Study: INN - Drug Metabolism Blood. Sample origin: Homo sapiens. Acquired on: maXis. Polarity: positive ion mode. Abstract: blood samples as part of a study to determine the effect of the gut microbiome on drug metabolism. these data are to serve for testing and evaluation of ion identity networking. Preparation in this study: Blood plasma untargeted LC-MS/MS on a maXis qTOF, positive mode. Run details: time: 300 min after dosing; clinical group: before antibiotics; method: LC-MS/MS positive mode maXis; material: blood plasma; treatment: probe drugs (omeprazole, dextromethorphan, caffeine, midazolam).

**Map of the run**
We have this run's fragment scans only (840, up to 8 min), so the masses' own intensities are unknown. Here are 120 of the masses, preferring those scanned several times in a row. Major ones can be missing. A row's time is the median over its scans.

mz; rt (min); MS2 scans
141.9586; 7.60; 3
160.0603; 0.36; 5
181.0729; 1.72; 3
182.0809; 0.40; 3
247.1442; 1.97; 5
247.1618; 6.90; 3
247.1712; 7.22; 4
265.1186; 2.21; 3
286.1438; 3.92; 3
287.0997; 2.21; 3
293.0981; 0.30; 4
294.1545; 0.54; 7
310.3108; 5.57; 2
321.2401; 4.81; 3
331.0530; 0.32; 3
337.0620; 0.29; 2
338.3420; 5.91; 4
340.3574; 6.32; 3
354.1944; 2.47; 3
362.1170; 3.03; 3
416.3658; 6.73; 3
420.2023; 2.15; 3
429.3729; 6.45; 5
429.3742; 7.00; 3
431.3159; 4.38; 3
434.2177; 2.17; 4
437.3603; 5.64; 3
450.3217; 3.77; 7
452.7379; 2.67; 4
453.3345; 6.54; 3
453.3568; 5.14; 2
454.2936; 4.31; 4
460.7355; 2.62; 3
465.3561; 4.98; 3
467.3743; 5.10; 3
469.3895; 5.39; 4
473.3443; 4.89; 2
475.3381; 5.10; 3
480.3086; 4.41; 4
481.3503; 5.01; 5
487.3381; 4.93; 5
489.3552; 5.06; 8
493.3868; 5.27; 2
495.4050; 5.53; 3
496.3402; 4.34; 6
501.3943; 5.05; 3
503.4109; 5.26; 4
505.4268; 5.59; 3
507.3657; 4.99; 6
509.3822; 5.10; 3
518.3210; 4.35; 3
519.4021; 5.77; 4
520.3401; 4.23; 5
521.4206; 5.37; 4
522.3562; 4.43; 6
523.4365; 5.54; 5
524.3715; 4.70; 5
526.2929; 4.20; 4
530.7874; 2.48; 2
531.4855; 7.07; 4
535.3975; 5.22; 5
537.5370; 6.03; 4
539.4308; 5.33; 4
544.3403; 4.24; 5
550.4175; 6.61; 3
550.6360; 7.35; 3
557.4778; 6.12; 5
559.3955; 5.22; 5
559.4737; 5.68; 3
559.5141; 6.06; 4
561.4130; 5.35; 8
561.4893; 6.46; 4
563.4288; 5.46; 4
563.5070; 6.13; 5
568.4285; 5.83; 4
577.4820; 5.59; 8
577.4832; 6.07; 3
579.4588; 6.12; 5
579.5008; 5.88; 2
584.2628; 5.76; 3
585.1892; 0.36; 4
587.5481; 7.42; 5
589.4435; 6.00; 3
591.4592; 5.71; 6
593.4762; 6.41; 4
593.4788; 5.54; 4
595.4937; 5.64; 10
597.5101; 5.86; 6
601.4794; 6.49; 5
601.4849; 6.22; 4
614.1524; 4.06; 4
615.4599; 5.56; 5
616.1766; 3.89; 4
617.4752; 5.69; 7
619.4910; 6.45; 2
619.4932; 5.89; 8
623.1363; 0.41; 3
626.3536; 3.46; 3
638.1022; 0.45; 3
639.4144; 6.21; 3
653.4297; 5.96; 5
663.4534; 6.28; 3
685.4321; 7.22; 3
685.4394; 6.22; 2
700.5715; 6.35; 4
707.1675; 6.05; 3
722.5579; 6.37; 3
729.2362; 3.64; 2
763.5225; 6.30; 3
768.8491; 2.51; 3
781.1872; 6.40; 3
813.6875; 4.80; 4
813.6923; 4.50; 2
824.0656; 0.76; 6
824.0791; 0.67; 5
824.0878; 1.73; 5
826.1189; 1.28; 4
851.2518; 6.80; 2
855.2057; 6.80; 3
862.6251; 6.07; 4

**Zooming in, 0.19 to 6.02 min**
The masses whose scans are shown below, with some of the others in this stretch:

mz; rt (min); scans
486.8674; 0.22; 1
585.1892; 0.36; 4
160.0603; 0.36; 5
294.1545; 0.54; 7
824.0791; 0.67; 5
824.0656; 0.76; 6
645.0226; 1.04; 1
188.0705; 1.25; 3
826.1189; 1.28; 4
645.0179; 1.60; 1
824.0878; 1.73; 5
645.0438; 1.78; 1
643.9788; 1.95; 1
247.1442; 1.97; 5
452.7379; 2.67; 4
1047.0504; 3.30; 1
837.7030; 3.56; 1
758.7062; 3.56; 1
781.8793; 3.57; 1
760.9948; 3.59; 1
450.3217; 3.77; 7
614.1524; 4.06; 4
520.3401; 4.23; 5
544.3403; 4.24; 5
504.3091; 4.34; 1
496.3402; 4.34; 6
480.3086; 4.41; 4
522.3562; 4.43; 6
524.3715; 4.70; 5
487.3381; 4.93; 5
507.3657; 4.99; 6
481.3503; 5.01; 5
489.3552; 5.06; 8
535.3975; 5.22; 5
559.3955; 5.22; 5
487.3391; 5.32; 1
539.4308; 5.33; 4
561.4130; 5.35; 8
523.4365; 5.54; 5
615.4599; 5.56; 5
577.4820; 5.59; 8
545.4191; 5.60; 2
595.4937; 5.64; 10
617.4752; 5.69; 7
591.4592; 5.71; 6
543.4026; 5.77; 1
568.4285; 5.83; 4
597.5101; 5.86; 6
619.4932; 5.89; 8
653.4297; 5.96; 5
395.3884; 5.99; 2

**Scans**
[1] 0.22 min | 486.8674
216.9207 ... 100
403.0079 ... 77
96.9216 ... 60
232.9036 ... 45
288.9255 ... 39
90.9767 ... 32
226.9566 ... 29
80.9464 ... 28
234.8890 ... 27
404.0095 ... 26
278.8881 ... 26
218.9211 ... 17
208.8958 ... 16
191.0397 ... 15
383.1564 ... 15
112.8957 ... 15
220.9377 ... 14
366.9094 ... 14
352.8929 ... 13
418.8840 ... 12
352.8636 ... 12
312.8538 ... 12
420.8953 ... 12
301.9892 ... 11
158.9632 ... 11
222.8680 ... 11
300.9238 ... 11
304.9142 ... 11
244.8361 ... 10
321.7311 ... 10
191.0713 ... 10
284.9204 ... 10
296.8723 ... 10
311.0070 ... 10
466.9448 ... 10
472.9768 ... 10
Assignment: Reads as inorganic or metal-containing ion.

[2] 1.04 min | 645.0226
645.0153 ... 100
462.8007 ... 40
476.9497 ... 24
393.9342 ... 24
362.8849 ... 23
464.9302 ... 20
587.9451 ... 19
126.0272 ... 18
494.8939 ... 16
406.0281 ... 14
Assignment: Reads as inorganic or metal-containing ion.

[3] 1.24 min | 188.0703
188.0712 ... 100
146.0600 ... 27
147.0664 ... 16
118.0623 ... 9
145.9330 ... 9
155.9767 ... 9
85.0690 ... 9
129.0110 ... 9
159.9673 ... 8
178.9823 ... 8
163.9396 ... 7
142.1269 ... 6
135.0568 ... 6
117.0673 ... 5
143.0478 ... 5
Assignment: Tentative composition C11H10NO2+.

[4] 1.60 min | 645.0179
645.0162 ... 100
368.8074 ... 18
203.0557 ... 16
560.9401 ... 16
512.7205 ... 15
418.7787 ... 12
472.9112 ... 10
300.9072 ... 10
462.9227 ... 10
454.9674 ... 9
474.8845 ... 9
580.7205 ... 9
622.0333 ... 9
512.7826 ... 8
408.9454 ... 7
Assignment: Reads as inorganic or metal-containing ion.

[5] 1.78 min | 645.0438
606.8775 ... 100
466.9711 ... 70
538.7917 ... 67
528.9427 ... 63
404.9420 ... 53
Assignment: Reads as inorganic or metal-containing ion.

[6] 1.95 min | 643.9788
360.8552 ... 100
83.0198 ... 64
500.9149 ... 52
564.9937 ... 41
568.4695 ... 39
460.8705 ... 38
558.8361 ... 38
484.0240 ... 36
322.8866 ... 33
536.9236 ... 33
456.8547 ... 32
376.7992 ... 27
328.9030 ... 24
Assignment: Reads as inorganic or metal-containing ion.

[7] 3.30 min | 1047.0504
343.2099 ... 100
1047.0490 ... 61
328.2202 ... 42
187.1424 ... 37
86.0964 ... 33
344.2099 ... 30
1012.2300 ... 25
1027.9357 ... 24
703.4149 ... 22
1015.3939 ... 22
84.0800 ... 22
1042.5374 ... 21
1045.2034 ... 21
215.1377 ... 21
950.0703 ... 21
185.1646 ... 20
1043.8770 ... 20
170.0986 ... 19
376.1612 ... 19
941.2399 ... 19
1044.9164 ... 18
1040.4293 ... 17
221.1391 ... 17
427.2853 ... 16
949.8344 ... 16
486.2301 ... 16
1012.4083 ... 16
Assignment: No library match. No confident formula. By mass alone: 86.0964 C5H12N+, 84.0800 C5H10N+.

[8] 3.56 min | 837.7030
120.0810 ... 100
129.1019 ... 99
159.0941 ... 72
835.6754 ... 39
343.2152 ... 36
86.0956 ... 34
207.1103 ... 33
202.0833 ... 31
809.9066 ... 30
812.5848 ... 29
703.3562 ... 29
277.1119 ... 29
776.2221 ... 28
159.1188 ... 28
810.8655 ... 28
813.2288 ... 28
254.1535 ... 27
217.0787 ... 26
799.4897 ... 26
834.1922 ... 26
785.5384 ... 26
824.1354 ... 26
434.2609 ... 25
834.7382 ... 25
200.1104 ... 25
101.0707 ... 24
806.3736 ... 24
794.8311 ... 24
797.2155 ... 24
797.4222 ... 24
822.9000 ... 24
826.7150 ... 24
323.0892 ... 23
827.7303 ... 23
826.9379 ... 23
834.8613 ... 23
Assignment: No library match. No confident formula. By mass alone: 129.1019 C6H13N2O+, 120.0810 C8H10N+, 101.0707 C4H9N2O+.

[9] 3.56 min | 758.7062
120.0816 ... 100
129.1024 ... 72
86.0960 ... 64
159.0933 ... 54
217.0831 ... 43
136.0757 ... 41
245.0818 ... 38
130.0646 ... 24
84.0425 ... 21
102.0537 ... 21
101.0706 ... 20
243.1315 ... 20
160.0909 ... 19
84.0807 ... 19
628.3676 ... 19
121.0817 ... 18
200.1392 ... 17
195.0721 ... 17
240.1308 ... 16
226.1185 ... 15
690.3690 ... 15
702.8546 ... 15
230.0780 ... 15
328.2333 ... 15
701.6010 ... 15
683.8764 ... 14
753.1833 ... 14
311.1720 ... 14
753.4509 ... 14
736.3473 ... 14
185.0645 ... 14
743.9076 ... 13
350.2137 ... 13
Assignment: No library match. No confident formula. By mass alone: 136.0757 C8H10NO+, 130.0646 C9H8N+, 129.1024 C6H13N2O+, 101.0706 C4H9N2O+, 86.0960 C5H12N+, 84.0807 C5H10N+.

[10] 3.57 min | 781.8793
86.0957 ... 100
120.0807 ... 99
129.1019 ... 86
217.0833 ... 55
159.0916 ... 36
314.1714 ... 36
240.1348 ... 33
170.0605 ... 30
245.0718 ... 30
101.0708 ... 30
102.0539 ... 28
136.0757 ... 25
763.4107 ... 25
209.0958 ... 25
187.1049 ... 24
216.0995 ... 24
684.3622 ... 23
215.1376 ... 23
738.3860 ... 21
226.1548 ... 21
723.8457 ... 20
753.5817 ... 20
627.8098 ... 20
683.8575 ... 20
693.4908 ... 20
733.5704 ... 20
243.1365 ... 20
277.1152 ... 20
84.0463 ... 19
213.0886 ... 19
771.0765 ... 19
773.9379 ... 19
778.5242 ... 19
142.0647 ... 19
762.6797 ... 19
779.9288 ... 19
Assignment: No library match. No confident formula. By mass alone: 159.0916 C10H11N2+, 142.0647 C10H8N+, 136.0757 C8H10NO+, 129.1019 C6H13N2O+, 120.0807 C8H10N+, 101.0708 C4H9N2O+, 86.0957 C5H12N+.

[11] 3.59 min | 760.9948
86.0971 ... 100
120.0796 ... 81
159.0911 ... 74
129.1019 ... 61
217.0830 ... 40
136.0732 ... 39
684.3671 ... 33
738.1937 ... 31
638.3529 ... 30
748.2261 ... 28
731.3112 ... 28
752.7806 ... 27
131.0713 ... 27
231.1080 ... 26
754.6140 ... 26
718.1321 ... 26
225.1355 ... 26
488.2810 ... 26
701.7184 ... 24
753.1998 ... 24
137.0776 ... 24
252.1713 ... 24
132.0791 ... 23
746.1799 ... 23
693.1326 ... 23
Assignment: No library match. No confident formula. By mass alone: 159.0911 C10H11N2+, 129.1019 C6H13N2O+.

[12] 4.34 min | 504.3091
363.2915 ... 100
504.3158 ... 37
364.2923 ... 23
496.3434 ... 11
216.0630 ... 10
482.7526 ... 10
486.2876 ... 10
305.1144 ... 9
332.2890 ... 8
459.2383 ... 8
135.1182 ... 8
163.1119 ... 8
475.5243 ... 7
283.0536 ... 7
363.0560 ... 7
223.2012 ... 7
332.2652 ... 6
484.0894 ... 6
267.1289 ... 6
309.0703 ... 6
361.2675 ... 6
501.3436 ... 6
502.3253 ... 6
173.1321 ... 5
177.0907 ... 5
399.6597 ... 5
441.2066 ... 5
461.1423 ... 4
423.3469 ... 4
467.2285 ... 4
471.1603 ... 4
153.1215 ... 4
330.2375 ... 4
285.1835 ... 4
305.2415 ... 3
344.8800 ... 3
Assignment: Tentative composition C25H47NO7P+.

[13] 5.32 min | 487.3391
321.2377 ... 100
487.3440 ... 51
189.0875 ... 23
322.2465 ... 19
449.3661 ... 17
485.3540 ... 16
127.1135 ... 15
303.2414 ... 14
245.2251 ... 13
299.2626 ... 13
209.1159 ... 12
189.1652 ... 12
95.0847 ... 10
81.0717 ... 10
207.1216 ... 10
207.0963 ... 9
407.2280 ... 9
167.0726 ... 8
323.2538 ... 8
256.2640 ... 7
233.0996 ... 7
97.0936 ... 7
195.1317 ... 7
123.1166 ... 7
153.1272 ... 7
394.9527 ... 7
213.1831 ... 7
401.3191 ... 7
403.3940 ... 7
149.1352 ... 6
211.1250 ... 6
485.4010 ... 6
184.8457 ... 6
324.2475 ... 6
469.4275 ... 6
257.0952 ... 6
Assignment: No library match. No confident formula. By mass alone: 153.1272 C10H17O+, 123.1166 C9H15+.

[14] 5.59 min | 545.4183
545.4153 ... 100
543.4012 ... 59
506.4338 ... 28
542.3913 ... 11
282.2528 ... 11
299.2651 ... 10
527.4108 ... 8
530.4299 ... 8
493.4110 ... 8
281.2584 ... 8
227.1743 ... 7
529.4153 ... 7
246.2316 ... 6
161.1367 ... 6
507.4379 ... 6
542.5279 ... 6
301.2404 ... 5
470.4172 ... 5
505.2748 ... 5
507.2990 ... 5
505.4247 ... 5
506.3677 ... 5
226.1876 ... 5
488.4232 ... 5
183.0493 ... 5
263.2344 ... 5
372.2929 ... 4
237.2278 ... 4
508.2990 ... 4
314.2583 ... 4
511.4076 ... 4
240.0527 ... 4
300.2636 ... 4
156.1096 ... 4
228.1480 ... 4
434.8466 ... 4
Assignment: Tentative composition C32H58NaO5+. This ion alone may not settle the call.

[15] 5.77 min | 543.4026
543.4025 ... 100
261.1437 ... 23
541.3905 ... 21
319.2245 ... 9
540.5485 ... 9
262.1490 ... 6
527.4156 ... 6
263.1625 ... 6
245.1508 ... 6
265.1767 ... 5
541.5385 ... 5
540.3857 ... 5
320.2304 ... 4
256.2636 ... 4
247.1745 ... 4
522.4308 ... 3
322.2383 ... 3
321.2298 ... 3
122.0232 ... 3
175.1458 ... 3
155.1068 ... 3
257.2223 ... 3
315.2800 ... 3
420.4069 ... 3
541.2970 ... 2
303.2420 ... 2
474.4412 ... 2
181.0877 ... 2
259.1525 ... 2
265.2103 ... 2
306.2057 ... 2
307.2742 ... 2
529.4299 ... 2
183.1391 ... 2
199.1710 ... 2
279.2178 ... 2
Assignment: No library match. No confident formula. By mass alone: 155.1068 C9H15O2+.

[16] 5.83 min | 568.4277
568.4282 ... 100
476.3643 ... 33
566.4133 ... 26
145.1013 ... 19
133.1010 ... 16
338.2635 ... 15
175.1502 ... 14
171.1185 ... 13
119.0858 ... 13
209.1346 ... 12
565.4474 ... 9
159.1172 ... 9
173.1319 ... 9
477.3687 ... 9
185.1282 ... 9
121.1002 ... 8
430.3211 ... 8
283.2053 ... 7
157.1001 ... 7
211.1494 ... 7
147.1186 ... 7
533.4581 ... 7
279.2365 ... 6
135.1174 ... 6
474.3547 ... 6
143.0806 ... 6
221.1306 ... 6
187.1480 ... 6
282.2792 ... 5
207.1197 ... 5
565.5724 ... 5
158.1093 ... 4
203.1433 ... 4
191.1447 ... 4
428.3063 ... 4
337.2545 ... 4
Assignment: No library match. No confident formula. By mass alone: 173.1319 C13H17+, 145.1013 C11H13+, 143.0806 C6H11N2O2+, 133.1010 C10H13+, 119.0858 C9H11+.

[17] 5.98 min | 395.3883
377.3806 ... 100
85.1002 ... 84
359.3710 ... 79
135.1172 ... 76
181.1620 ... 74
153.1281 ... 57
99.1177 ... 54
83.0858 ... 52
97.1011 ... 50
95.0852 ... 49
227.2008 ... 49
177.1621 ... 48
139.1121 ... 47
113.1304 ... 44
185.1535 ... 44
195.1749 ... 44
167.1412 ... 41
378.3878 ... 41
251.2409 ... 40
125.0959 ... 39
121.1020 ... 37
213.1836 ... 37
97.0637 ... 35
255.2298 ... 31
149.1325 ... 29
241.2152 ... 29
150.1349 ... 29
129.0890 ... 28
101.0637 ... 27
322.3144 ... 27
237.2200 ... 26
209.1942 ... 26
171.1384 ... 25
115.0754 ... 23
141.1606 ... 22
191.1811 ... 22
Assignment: Tentative composition C26H51O2+. This scan alone may not settle the call.

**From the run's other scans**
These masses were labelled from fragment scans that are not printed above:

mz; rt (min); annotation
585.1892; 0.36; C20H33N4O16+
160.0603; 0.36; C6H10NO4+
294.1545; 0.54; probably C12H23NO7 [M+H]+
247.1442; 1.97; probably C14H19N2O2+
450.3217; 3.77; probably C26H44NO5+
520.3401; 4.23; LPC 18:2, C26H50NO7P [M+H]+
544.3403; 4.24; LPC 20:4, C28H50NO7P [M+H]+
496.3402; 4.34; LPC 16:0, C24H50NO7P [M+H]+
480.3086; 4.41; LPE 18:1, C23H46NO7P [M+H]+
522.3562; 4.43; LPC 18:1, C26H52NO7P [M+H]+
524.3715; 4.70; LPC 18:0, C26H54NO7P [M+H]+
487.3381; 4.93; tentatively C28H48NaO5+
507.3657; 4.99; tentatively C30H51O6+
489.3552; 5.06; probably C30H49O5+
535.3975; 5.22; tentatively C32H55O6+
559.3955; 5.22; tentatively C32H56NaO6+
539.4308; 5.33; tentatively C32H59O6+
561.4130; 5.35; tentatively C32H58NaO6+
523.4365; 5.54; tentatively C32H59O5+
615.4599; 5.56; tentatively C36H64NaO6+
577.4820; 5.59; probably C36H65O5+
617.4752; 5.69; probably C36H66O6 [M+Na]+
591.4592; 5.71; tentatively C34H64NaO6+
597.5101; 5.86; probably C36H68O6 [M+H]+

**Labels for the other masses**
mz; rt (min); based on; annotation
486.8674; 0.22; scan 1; probably an inorganic or metal-containing ion
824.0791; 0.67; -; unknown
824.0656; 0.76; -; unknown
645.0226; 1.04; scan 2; probably an inorganic or metal-containing ion
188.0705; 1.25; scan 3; tentatively C11H10NO2+
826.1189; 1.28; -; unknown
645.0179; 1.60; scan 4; probably an inorganic or metal-containing ion
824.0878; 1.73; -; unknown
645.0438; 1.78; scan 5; probably an inorganic or metal-containing ion
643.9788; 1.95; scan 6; probably an inorganic or metal-containing ion
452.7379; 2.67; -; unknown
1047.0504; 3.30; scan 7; unknown
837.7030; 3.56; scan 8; unknown
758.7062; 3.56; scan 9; unknown
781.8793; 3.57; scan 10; unknown
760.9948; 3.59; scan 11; unknown
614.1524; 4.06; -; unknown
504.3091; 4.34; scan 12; tentatively C25H47NO7P+
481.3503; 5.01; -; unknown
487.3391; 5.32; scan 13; unknown
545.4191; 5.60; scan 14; tentatively C32H58NaO5+
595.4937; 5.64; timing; probably [M+H]+ of the molecule that gives 617.4752 (C36H66O6)
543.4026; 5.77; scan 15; unknown
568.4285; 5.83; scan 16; unknown
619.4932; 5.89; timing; probably [M+Na]+ of the molecule that gives 597.5101 (C36H68O6)
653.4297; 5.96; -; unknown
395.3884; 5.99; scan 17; tentatively C26H51O2+

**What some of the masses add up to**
- At 5.69 min, 2 masses probably come from one molecule, C36H66O6: 617.4752 [M+Na]+ and 595.4937 [M+H]+.
- At 5.86 min, 2 masses probably come from one molecule, C36H68O6: 597.5101 [M+H]+ and 619.4932 [M+Na]+.